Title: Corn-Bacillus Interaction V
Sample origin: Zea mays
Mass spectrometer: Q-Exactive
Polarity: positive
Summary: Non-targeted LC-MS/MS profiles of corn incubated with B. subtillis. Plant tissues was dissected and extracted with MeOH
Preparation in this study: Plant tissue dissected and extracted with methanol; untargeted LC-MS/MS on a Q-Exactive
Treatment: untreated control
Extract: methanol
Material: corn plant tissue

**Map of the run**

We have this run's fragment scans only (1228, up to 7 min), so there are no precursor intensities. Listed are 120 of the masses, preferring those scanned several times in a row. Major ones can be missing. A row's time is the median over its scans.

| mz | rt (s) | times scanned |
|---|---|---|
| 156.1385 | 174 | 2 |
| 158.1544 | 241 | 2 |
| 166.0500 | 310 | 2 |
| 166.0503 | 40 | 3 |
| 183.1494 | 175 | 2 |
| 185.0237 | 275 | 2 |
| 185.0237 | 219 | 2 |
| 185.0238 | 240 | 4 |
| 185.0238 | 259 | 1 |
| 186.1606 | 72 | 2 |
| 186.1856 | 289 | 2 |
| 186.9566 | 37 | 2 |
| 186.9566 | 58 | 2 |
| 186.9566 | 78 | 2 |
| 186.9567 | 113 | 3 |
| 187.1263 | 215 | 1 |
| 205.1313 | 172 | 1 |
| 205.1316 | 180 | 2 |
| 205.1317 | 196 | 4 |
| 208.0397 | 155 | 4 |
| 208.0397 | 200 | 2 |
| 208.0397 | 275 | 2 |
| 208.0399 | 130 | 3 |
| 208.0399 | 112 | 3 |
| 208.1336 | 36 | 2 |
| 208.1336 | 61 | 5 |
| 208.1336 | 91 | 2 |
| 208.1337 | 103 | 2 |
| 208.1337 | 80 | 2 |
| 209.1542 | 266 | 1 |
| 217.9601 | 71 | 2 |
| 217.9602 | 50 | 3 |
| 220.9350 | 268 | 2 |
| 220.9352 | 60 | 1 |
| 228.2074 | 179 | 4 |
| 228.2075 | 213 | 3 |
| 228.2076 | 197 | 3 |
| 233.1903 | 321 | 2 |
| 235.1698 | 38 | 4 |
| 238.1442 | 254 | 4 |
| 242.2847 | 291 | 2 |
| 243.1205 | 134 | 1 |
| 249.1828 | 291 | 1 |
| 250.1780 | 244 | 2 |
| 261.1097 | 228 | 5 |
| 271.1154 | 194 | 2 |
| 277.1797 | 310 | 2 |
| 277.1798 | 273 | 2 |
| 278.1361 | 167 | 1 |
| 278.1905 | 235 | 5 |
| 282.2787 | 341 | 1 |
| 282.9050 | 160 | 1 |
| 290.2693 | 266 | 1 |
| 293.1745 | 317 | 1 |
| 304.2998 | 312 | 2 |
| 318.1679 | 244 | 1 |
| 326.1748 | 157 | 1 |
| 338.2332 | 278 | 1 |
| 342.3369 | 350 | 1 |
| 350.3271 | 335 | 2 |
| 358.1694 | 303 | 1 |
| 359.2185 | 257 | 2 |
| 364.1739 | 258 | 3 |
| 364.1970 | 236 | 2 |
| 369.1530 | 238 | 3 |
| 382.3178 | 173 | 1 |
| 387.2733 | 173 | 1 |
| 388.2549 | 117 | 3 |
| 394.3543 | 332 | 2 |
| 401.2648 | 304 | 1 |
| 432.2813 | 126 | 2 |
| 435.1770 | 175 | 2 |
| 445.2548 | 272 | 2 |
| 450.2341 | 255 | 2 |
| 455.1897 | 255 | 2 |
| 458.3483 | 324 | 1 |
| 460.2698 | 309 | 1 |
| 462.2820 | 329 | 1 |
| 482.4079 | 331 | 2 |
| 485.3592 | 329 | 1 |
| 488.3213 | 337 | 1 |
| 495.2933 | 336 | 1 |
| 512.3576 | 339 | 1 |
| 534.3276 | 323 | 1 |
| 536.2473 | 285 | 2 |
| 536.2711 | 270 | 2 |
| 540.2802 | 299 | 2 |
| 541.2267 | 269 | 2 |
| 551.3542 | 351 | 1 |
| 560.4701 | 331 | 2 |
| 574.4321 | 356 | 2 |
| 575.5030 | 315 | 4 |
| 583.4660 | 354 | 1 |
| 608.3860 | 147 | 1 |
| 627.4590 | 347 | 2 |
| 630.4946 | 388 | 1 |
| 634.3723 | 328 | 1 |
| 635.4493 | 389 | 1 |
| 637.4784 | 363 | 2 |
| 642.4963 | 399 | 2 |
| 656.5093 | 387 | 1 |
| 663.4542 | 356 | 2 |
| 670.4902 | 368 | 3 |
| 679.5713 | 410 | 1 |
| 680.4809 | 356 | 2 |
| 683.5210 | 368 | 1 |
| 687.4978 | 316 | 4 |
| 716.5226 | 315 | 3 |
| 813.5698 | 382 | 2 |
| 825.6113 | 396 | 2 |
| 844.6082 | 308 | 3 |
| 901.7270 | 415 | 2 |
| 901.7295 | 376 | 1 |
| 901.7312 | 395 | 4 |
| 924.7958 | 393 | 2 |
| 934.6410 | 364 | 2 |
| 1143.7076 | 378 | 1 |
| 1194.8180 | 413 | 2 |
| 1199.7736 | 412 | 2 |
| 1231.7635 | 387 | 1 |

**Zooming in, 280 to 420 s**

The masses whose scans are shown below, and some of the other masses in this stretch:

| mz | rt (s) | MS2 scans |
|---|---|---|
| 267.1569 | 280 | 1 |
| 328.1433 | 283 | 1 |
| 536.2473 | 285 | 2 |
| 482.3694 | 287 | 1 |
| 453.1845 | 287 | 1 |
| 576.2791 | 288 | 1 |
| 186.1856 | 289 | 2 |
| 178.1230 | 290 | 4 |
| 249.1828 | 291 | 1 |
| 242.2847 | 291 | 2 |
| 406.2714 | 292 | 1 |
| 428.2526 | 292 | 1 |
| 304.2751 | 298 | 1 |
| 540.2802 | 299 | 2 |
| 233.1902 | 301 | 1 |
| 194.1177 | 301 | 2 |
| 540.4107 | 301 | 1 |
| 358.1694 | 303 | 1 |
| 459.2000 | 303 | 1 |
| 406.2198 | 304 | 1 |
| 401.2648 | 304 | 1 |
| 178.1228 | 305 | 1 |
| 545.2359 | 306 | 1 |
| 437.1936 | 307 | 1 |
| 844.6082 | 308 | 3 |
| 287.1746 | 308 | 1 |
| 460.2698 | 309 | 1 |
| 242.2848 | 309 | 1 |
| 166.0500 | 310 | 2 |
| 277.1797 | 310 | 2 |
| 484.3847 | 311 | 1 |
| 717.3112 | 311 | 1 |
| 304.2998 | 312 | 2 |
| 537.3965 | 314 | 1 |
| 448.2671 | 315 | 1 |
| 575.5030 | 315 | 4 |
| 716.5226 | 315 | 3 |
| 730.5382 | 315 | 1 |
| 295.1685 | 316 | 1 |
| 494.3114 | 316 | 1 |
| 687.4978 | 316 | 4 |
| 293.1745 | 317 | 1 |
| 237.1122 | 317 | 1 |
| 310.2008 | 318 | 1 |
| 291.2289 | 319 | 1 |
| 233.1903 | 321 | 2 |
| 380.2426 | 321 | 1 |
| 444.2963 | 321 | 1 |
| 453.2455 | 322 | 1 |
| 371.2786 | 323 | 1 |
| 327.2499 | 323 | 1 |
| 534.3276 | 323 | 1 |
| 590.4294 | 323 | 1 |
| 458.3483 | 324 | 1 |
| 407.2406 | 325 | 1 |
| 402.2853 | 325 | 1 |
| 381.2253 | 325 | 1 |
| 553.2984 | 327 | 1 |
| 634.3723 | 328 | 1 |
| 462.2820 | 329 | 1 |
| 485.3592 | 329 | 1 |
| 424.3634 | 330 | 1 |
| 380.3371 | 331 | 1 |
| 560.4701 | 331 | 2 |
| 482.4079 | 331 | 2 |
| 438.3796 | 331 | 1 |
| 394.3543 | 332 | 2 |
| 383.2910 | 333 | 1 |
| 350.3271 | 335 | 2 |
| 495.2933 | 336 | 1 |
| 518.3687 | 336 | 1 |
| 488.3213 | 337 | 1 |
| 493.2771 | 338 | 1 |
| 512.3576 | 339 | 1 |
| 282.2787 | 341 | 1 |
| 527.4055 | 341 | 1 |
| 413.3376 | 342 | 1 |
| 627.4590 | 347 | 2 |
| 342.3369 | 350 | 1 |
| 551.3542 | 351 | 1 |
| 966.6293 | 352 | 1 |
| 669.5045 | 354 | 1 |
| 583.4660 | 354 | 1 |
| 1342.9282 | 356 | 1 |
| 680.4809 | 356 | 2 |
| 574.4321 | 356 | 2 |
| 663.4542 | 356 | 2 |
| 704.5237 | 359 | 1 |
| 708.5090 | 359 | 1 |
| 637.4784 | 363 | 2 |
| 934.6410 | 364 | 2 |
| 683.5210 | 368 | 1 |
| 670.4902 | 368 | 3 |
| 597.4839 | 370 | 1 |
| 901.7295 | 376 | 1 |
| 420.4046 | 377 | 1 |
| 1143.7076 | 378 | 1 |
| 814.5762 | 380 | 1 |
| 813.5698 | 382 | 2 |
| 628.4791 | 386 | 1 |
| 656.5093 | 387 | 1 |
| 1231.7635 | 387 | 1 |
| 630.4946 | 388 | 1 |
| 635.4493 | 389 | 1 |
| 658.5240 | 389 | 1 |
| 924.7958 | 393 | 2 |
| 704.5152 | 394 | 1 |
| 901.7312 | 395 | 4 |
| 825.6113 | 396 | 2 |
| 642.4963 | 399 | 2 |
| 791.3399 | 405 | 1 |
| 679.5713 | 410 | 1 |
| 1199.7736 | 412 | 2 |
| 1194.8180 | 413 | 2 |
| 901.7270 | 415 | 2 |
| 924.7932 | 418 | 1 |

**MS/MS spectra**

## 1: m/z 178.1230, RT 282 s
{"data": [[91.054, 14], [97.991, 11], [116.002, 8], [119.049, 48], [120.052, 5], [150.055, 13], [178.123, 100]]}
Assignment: Ion formula C11H16NO+; adduct and structure open.
Peaks:
  91.054 C7H7+ loss of C4H9NO
  119.049 C8H7O+ loss of C3H9N
  178.123 C11H16NO+ (precursor)

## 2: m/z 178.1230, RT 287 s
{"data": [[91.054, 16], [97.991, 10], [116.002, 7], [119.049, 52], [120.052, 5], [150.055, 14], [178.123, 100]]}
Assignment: Ion formula C11H16NO+; adduct and structure open.
Peaks:
  91.054 C7H7+ loss of C4H9NO
  119.049 C8H7O+ loss of C3H9N
  178.123 C11H16NO+ (precursor)

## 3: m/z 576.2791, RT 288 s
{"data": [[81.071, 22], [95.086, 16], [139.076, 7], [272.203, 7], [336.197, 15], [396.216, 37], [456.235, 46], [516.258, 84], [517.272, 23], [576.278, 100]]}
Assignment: Mass differences fit C2H4O2 to 516.258, C6H12O6 to 396.216. By mass alone: 139.076 C8H11O2+, 95.086 C7H11+, 81.071 C6H9+.

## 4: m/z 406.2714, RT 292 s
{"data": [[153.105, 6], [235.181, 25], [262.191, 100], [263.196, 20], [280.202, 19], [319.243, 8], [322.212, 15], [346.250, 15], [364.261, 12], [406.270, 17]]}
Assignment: Ion formula C22H36N3O4+; adduct and structure open.
Peaks:
  235.181 C14H23N2O+
  262.191 C15H24N3O+
  280.202 C15H26N3O2+
  322.212 C17H28N3O3+ loss of C5H8O
  346.250 C20H32N3O2+ loss of C2H4O2
  364.261 C20H34N3O3+ loss of C2H2O
  406.270 C22H36N3O4+ (precursor)

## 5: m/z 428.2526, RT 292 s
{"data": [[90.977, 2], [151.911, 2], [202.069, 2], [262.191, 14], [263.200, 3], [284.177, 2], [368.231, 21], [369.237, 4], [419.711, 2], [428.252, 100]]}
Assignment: C22H35N3NaO4+; most likely C22H35N3O4 as [M+Na]+. No structure assigned.
Peaks:
  262.191 C15H24N3O+
  263.200 C17H27O2+
  284.177 C17H22N3O+
  368.231 C20H31N3NaO2+ loss of C2H4O2
  369.237 C20H32N3NaO2+•
  428.252 C22H35N3NaO4+ (precursor)

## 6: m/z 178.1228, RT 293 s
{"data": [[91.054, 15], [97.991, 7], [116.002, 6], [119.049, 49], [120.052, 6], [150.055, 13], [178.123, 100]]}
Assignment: Ion formula C11H16NO+; adduct and structure open.
Peaks:
  91.054 C7H7+ loss of C4H9NO
  119.049 C8H7O+ loss of C3H9N
  178.123 C11H16NO+ (precursor)

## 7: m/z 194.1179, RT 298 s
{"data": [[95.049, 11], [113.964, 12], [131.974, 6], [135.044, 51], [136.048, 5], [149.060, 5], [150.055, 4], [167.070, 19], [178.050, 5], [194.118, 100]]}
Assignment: Ion formula C11H16NO2+; adduct and structure open.
Peaks:
  95.049 C6H7O+ loss of C5H9NO
  135.044 C8H7O2+ loss of C3H9N
  149.060 C9H9O2+ loss of C2H7N
  150.055 C8H8NO2+ loss of C3H8
  194.118 C11H16NO2+ (precursor)

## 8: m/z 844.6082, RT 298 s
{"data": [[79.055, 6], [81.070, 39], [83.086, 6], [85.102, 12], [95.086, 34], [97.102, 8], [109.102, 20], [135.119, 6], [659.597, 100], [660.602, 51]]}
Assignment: Level 3: PS 40:2 | C46H86NO10P | [M+H]+.
Peaks:
  79.055 C6H7+
  81.070 C6H9+
  83.086 C6H11+
  85.102 C6H13+
  95.086 C7H11+
  97.102 C7H13+
  109.102 C8H13+
  659.597 C43H79O4+
  660.602 C39H83NO4P+

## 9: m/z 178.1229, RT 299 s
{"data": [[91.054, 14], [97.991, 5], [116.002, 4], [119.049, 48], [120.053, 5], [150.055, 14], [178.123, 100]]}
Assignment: Ion formula C11H16NO+; adduct and structure open.
Peaks:
  91.054 C7H7+ loss of C4H9NO
  119.049 C8H7O+ loss of C3H9N
  178.123 C11H16NO+ (precursor)

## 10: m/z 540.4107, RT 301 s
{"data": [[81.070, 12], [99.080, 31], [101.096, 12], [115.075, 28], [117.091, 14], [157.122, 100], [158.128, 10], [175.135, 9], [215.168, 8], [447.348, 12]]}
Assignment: C27H58NO9+; most likely C27H54O9 as [M+NH4]+. No structure assigned. Class: Organooxygen compounds.
Peaks:
  81.070 C6H9+
  99.080 C6H11O+
  101.096 C6H13O+
  115.075 C6H11O2+
  117.091 C6H13O2+
  157.122 C9H17O2+
Structure candidates for C27H54O9 [M+NH4]+, most likely first:
  0.20 C=CCOCC(C)OCC(C)OCC(C)OCC(C)OCC(C)OCC(C)OCC(C)OCC(C)O (in silico)
  0.80 none of these

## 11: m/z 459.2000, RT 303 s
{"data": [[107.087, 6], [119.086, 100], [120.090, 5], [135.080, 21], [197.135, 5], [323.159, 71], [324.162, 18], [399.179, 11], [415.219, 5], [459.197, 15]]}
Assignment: C23H32NaO8+; most likely C23H32O8 as [M+Na]+. No structure assigned. Another ion of the same compound would help confirm this.
Peaks:
  107.087 C8H11+
  119.086 C9H11+
  135.080 C9H11O+
  399.179 C21H28NaO6+ loss of C2H4O2
  459.197 C23H32NaO8+ (precursor)

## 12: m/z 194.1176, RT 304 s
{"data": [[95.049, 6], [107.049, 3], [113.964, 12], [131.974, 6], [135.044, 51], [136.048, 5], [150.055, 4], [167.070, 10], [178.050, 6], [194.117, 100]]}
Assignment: Ion formula C11H16NO2+; adduct and structure open.
Peaks:
  95.049 C6H7O+ loss of C5H9NO
  107.049 C7H7O+ loss of C4H9NO
  135.044 C8H7O2+ loss of C3H9N
  150.055 C8H8NO2+ loss of C3H8
  194.117 C11H16NO2+ (precursor)

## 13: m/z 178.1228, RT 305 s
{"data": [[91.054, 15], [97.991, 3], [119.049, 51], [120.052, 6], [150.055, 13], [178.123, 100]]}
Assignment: Ion formula C11H16NO+; adduct and structure open.
Peaks:
  91.054 C7H7+ loss of C4H9NO
  119.049 C8H7O+ loss of C3H9N
  178.123 C11H16NO+ (precursor)

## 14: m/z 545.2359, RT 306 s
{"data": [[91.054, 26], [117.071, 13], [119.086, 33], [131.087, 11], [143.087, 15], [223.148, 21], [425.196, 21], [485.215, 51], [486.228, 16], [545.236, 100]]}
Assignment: C27H38NaO10+; most likely C27H38O10 as [M+Na]+. No structure assigned.
Peaks:
  91.054 C7H7+
  119.086 C9H11+
  223.148 C17H19+
  485.215 C25H34NaO8+ loss of C2H4O2
  486.228 C27H34O8+•
  545.236 C27H38NaO10+ (precursor)

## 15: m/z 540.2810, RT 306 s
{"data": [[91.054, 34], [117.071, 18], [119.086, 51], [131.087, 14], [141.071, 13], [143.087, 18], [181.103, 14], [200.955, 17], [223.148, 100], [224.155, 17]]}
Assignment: C27H42NO10+; most likely C27H38O10 as [M+NH4]+. No structure assigned. Another ion of the same compound would help confirm this.
Peaks:
  91.054 C7H7+
  119.086 C9H11+
  223.148 C17H19+
  224.155 C17H20+•

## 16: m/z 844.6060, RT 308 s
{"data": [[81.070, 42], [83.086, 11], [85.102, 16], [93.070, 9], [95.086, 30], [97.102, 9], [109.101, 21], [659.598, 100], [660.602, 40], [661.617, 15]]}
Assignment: [M+H]+ of PS 40:2, C46H86NO10P (rule-based lipid annotation).
Peaks:
  81.070 C6H9+
  83.086 C6H11+
  85.102 C6H13+
  93.070 C7H9+
  95.086 C7H11+
  97.102 C7H13+
  109.101 C8H13+
  659.598 C43H79O4+
  661.617 C43H81O4+

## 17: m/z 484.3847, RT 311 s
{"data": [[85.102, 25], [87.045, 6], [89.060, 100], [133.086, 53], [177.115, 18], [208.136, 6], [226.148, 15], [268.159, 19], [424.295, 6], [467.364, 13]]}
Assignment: C24H54NO8+; most likely C24H50O8 as [M+NH4]+. No structure assigned. Class: Organooxygen compounds.
Peaks:
  85.102 C6H13+
  87.045 C4H7O2+
  89.060 C4H9O2+
  133.086 C6H13O3+
  177.115 C11H15NO+•
Structure candidates for C24H50O8 [M+NH4]+, most likely first:
  0.49 CCCCCCCCCCOCCOCCOCCOCCOCCOCCOCCO
  0.04 CC(C)CCCCCCCOCCOCCOCCOCCOCCOCCOCCO
  0.47 none of these

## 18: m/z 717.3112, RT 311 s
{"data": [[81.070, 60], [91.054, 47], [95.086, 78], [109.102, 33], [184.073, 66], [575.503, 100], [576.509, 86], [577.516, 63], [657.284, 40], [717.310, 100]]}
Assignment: By mass alone: 109.102 C8H13+, 95.086 C7H11+, 91.054 C7H7+, 81.070 C6H9+. Commonly read as 91.054 (benzyl or tropylium), though other structures fit.

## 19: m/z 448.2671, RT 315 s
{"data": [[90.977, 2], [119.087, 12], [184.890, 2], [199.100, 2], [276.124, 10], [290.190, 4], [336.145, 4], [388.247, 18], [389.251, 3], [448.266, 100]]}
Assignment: Mass differences fit C2H4O2 to 388.247.

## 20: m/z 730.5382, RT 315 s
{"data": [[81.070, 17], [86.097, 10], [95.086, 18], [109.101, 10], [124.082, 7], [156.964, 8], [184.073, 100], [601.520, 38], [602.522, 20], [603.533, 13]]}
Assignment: Ion formula C40H77NO8P+; adduct and structure open. Class: Glycerophospholipids.
Peaks:
  81.070 C6H9+
  86.097 C5H12N+
  95.086 C7H11+
  109.101 C8H13+
  184.073 C5H15NO4P+
  601.520 C39H69O4+
  603.533 C39H71O4+

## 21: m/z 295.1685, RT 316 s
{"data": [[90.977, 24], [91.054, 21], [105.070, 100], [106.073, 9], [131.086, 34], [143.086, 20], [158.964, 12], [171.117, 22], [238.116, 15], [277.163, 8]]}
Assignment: C20H23O2+; most likely C20H22O2 as [M+H]+. No structure assigned.
Peaks:
  91.054 C7H7+
  105.070 C8H9+
  131.086 C10H11+
  143.086 C11H11+
  171.117 C13H15+

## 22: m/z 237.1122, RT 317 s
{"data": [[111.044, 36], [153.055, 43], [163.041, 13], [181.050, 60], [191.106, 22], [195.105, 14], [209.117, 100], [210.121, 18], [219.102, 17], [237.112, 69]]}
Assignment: Ion formula C13H17O4+; adduct and structure open.
Peaks:
  111.044 C6H7O2+
  153.055 C8H9O3+ loss of C5H8O
  181.050 C9H9O4+ loss of C4H8
  191.106 C12H15O2+ loss of CH2O2
  209.117 C12H17O3+ loss of CO
  219.102 C13H15O3+ loss of H2O
  237.112 C13H17O4+ (precursor)

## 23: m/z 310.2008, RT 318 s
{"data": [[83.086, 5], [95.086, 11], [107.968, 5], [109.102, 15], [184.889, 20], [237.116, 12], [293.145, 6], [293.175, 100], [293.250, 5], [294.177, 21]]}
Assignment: C17H28NO4+; most likely C17H24O4 as [M+NH4]+. No structure assigned.
Peaks:
  83.086 C6H11+
  95.086 C7H11+
  109.102 C8H13+
  293.175 C17H25O4+ loss of NH3

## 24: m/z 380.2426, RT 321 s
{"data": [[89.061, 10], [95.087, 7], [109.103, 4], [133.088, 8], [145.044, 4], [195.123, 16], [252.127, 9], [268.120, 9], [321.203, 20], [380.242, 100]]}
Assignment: Tentative composition C19H35NNaO5+. Another ion of the same compound would help confirm this.
Peaks:
  195.123 C8H19O5+
  321.203 C17H30NaO4+ loss of C2H5NO
  380.242 C19H35NNaO5+ (precursor)

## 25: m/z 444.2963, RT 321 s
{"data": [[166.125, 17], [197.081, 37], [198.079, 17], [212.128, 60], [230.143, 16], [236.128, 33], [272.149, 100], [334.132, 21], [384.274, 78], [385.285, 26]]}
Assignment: Mass differences fit C2H4O2 to 384.274.

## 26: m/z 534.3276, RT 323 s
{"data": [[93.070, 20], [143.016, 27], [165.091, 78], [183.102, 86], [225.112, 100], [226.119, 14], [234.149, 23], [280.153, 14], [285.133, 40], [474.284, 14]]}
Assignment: Ion formula C26H48NO10+; adduct and structure open.
Peaks:
  93.070 C7H9+
  165.091 C10H13O2+
  183.102 C10H15O3+
  225.112 C12H17O4+
  226.119 C12H18O4+•
  234.149 C14H20NO2+
  280.153 C15H22NO4+
  285.133 C14H21O6+
  474.284 C24H42O9+•

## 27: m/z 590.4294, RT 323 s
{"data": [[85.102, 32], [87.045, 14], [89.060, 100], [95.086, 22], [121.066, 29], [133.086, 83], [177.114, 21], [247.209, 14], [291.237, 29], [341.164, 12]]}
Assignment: Tentative composition C31H60NO9+.
Peaks:
  85.102 C6H13+
  87.045 C4H7O2+
  95.086 C7H11+

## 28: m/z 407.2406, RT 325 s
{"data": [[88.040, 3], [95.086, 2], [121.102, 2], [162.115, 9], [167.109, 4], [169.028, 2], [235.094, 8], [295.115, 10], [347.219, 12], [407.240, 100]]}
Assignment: C21H36NaO6+; most likely C21H36O6 as [M+Na]+. No structure assigned.
Peaks:
  95.086 C7H11+
  235.094 C11H16NaO4+
  295.115 C13H20NaO6+
  347.219 C19H32NaO4+ loss of C2H4O2
  407.240 C21H36NaO6+ (precursor)

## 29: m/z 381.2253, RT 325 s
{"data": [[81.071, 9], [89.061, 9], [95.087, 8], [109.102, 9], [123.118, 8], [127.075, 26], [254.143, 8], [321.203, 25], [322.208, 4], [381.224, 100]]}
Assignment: C19H34NaO6+; most likely C19H34O6 as [M+Na]+. No structure assigned.
Peaks:
  81.071 C6H9+
  89.061 C4H9O2+
  95.087 C7H11+
  127.075 C7H11O2+
  321.203 C17H30NaO4+ loss of C2H4O2
  381.224 C19H34NaO6+ (precursor)

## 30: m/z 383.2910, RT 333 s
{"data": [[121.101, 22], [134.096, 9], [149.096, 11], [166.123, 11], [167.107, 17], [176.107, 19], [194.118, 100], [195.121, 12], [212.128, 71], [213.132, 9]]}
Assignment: C21H39N2O4+; most likely C21H35NO4 as [M+NH4]+. No structure assigned.
Peaks:
  121.101 C9H13+
  134.096 C9H12N+
  149.096 C10H13O+
  166.123 C10H16NO+
  167.107 C10H15O2+
  176.107 C11H14NO+
  194.118 C11H16NO2+
  212.128 C11H18NO3+

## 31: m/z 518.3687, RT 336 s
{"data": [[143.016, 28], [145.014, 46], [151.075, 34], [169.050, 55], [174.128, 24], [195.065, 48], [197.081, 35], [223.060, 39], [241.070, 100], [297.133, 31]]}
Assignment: Ion formula C27H52NO8+; adduct and structure open.
Peaks:
  145.014 C5H5O5+
  151.075 C9H11O2+
  169.050 C8H9O4+
  174.128 C12H16N+
  195.065 C10H11O4+
  197.081 C10H13O4+
  223.060 C11H11O5+
  241.070 C11H13O6+

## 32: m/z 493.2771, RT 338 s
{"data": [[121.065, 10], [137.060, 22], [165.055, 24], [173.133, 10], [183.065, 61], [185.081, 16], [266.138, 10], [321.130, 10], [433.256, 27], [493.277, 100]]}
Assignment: Tentative composition C25H42NaO8+.
Peaks:
  121.065 C8H9O+
  137.060 C8H9O2+
  165.055 C9H9O3+
  173.133 C13H17+
  183.065 C9H11O4+
  185.081 C9H13O4+
  321.130 C15H22NaO6+
  433.256 C23H38NaO6+ loss of C2H4O2
  493.277 C25H42NaO8+ (precursor)

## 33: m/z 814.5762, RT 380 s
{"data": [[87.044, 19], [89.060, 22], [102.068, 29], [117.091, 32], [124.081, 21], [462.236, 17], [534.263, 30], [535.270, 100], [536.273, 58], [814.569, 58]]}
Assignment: By mass alone: 89.060 C4H9O2+, 87.044 C4H7O2+. Commonly read as 89.060 (polyethylene glycol unit), though other structures fit.

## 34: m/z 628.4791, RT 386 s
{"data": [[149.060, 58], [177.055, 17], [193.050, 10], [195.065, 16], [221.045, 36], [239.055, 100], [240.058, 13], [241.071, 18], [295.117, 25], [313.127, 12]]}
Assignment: Tentative composition C35H66NO8+.
Peaks:
  149.060 C9H9O2+
  177.055 C10H9O3+
  193.050 C10H9O4+
  195.065 C10H11O4+
  221.045 C11H9O5+
  239.055 C11H11O6+
  241.071 C11H13O6+
  295.117 C15H19O6+
  313.127 C15H21O7+

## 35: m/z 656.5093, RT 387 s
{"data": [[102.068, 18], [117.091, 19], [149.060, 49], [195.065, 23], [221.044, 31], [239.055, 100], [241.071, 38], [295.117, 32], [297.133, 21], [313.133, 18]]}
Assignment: Tentative composition C37H70NO8+. This scan alone may not settle the call.
Peaks:
  117.091 C6H13O2+
  149.060 C9H9O2+
  195.065 C10H11O4+
  221.044 C11H9O5+
  239.055 C11H11O6+
  241.071 C11H13O6+
  295.117 C15H19O6+
  297.133 C15H21O6+

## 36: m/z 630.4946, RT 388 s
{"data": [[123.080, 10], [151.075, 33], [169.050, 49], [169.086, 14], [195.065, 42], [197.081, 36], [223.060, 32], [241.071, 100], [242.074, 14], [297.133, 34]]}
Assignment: C35H68NO8+; most likely C35H64O8 as [M+NH4]+. No structure assigned.
Peaks:
  123.080 C8H11O+
  151.075 C9H11O2+
  169.050 C8H9O4+
  169.086 C9H13O3+
  195.065 C10H11O4+
  197.081 C10H13O4+
  223.060 C11H11O5+
  241.071 C11H13O6+
  297.133 C15H21O6+

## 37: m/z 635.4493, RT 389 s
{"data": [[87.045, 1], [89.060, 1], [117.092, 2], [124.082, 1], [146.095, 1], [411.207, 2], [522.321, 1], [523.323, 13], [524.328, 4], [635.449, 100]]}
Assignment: Elutes with scan 36, and together they fit one molecule, C35H64O8, as [M+NH4]+ there and [M+Na]+ here. That would make the ion C35H64NaO8+.
Peaks:
  87.045 C4H7O2+
  523.323 C27H48NaO8+
  635.449 C35H64NaO8+ (precursor)

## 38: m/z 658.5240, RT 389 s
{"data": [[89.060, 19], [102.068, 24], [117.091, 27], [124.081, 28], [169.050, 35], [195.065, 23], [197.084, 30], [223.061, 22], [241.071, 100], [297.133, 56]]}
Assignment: By mass alone: 89.060 C4H9O2+. Commonly read as 89.060 (polyethylene glycol unit), though other structures fit.

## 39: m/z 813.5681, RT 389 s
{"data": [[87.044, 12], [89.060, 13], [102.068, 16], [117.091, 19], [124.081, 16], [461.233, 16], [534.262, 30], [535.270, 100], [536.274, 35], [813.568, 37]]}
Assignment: Tentative composition C53H73N4O3+.
Peaks:
  87.044 C4H7O2+
  117.091 C6H13O2+
  461.233 C30H29N4O+
  534.262 C33H34N4O3+•
  535.270 C33H35N4O3+
  813.568 C53H73N4O3+ (precursor)
Structure candidates for C53H72N4O3 [M+H]+, most likely first:
  0.15 C=Cc1c(C)c2cc3nc(c4c5[nH]c(cc6nc(cc1[nH]2)C(C)=C6CC)c(C)c5C(=O)C4)C(CCC(=O)OCC=C(C)CCCC(C)CCCC(C)CCCC(C)C)C3C
  0.85 none of these

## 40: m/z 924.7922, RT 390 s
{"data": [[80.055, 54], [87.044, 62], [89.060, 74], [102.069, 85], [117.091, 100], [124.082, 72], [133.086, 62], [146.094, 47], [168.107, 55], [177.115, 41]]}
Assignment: By mass alone: 89.060 C4H9O2+, 87.044 C4H7O2+. Commonly read as 89.060 (polyethylene glycol unit), though other structures fit.

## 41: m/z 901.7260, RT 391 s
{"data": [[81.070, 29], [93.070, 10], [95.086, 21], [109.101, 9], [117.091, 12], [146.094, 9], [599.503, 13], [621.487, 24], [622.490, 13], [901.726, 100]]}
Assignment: Tentative composition C57H98NaO6+.
Peaks:
  81.070 C6H9+
  93.070 C7H9+
  95.086 C7H11+
  109.101 C8H13+
  117.091 C6H13O2+
  622.490 C39H67NaO4+•
  901.726 C57H98NaO6+ (precursor)

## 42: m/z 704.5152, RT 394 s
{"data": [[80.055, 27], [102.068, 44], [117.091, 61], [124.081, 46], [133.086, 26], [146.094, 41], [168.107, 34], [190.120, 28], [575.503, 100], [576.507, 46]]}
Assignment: No confident match or formula.

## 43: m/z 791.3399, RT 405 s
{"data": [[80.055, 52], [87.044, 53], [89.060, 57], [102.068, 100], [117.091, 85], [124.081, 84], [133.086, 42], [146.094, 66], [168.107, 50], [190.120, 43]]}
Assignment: By mass alone: 89.060 C4H9O2+, 87.044 C4H7O2+. Commonly read as 89.060 (polyethylene glycol unit), though other structures fit.

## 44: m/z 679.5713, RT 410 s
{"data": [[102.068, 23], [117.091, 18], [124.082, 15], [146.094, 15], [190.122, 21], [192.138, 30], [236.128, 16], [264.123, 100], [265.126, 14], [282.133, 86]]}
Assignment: Not annotated.

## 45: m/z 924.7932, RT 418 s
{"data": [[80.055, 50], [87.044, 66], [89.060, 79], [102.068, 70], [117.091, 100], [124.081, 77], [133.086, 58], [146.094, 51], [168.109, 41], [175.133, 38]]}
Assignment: By mass alone: 89.060 C4H9O2+, 87.044 C4H7O2+. Commonly read as 89.060 (polyethylene glycol unit), though other structures fit.

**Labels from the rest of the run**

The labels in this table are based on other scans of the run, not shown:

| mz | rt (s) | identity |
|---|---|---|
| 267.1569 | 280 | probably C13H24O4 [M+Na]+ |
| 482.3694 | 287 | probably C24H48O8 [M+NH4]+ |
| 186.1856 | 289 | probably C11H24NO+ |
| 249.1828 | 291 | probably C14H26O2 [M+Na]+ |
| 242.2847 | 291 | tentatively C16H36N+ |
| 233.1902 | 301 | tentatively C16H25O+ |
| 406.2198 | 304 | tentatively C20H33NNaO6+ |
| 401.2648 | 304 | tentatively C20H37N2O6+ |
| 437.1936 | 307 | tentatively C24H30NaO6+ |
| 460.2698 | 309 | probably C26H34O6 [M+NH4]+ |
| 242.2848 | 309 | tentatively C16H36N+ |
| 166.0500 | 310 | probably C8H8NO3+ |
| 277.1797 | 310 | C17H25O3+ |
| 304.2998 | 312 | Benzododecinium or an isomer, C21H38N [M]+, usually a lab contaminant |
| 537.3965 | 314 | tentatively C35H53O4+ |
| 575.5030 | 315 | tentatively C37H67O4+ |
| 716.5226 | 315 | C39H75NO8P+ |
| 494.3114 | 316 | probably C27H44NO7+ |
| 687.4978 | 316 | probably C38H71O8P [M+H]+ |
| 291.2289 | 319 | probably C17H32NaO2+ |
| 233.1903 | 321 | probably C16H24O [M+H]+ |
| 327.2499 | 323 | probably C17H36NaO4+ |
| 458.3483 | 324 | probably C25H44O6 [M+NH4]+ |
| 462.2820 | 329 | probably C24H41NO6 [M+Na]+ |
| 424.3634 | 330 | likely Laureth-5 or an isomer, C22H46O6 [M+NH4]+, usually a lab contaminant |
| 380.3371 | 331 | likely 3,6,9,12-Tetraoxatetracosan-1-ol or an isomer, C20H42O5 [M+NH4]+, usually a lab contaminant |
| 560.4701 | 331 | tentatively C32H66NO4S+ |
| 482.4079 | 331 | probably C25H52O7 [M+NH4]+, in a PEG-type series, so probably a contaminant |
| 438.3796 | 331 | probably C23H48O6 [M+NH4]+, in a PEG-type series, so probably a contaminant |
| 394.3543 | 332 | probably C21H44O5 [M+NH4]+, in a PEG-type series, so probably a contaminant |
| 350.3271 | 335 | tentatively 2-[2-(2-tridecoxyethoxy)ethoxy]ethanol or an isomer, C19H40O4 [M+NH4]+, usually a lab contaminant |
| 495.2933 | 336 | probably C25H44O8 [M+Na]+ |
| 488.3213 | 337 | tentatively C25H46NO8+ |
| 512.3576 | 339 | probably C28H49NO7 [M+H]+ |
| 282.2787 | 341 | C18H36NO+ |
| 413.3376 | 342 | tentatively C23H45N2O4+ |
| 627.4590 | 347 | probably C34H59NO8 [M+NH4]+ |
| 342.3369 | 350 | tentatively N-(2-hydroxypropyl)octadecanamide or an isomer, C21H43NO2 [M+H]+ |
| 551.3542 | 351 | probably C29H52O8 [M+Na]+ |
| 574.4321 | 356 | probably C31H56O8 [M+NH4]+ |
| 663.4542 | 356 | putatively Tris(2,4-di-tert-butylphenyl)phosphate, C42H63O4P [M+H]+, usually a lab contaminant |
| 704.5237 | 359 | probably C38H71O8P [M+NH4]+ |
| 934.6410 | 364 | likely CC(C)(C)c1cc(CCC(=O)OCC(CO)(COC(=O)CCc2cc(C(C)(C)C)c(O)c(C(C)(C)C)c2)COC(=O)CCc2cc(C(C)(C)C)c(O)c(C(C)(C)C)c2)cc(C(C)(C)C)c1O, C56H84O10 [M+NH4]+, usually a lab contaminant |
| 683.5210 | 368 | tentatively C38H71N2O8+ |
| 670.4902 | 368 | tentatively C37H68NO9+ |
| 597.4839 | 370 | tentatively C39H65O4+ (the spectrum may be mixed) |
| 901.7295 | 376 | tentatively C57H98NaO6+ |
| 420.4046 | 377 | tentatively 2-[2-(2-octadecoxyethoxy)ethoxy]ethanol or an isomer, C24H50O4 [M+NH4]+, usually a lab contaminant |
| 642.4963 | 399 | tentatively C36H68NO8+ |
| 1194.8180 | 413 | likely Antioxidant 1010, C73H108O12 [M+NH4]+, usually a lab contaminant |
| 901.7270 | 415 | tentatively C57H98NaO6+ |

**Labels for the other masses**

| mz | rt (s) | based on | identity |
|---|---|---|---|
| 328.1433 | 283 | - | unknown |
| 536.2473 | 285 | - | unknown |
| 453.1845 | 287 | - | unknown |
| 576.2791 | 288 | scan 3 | unknown |
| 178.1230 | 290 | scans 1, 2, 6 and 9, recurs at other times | C11H16NO+ (perhaps background, or a peak's tail) |
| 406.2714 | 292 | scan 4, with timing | probably [M+H]+ of the molecule that gives 428.2526 (C22H35N3O4) |
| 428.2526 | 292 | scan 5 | probably C22H35N3O4 [M+Na]+ |
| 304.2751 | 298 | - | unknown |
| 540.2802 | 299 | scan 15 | probably C27H38O10 [M+NH4]+ |
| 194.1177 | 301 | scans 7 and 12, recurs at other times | C11H16NO2+ (perhaps background, or a peak's tail) |
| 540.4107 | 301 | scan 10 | probably C27H54O9 [M+NH4]+ |
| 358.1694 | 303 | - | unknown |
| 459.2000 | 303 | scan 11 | probably C23H32O8 [M+Na]+ |
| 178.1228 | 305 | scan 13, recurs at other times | C11H16NO+ (perhaps background, or a peak's tail) |
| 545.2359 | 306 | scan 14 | probably C27H38O10 [M+Na]+ |
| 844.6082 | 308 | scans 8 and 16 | PS 40:2, C46H86NO10P [M+H]+ |
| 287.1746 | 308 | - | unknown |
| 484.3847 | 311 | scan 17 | probably C24H50O8 [M+NH4]+ |
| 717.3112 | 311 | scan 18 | unknown |
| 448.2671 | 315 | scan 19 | unknown |
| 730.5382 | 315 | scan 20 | C40H77NO8P+ |
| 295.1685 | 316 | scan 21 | probably C20H22O2 [M+H]+ |
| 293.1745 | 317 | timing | probably [M+H]+ of the molecule that gives 310.2008 (C17H24O4) |
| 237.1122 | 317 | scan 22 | C13H17O4+ |
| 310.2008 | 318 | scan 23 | probably C17H24O4 [M+NH4]+ |
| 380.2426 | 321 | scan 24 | tentatively C19H35NNaO5+ |
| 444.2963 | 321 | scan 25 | unknown |
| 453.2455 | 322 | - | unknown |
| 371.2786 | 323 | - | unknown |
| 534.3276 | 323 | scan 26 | C26H48NO10+ |
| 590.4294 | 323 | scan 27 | tentatively C31H60NO9+ |
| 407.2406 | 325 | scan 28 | probably C21H36O6 [M+Na]+ |
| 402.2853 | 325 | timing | probably [M+NH4]+ of the molecule that gives 407.2406 (C21H36O6) |
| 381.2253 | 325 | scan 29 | probably C19H34O6 [M+Na]+ |
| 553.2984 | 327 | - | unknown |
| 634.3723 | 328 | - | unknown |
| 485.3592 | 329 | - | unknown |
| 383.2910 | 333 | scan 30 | probably C21H35NO4 [M+NH4]+ |
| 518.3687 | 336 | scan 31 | C27H52NO8+ |
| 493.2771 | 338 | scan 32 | tentatively C25H42NaO8+ |
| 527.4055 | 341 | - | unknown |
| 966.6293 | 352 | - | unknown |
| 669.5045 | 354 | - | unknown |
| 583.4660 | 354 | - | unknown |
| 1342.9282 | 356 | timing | probably [2M+NH4]+ of the molecule that gives 663.4542 (putatively Tris(2,4-di-tert-butylphenyl)phosphate), usually a lab contaminant |
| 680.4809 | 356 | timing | probably [M+NH4]+ of the molecule that gives 663.4542 (putatively Tris(2,4-di-tert-butylphenyl)phosphate), usually a lab contaminant |
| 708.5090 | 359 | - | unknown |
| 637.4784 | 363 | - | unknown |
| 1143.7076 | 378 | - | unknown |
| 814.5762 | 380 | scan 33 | unknown |
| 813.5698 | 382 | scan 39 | tentatively C53H73N4O3+ |
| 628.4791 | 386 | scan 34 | tentatively C35H66NO8+ |
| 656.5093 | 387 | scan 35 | tentatively C37H70NO8+ |
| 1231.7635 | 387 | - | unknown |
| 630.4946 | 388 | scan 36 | probably C35H64O8 [M+NH4]+ |
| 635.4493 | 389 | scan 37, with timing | probably [M+Na]+ of the molecule that gives 630.4946 (C35H64O8) |
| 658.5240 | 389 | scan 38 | unknown |
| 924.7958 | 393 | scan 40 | unknown |
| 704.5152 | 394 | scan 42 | unknown |
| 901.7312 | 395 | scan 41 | tentatively C57H98NaO6+ |
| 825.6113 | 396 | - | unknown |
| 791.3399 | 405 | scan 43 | unknown |
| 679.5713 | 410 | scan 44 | unknown |
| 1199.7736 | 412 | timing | probably [M+Na]+ of the molecule that gives 1194.8180 (likely Antioxidant 1010), usually a lab contaminant |
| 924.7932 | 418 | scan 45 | unknown |

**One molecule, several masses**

- At 292 s, 2 masses probably come from one molecule, C22H35N3O4: 428.2526 [M+Na]+ and 406.2714 [M+H]+.
- At 318 s, 2 masses probably come from one molecule, C17H24O4: 310.2008 [M+NH4]+ and 293.1745 [M+H]+.
- At 325 s, 2 masses probably come from one molecule, C21H36O6: 407.2406 [M+Na]+ and 402.2853 [M+NH4]+.
- At 356 s, 3 masses probably come from one molecule, putatively Tris(2,4-di-tert-butylphenyl)phosphate (C42H63O4P), usually a lab contaminant: 663.4542 [M+H]+, 680.4809 [M+NH4]+ and 1342.9282 [2M+NH4]+.
- At 388 s, 2 masses probably come from one molecule, C35H64O8: 630.4946 [M+NH4]+ and 635.4493 [M+Na]+.
- At 413 s, 2 masses probably come from one molecule, likely Antioxidant 1010 (C73H108O12), usually a lab contaminant: 1194.8180 [M+NH4]+ and 1199.7736 [M+Na]+.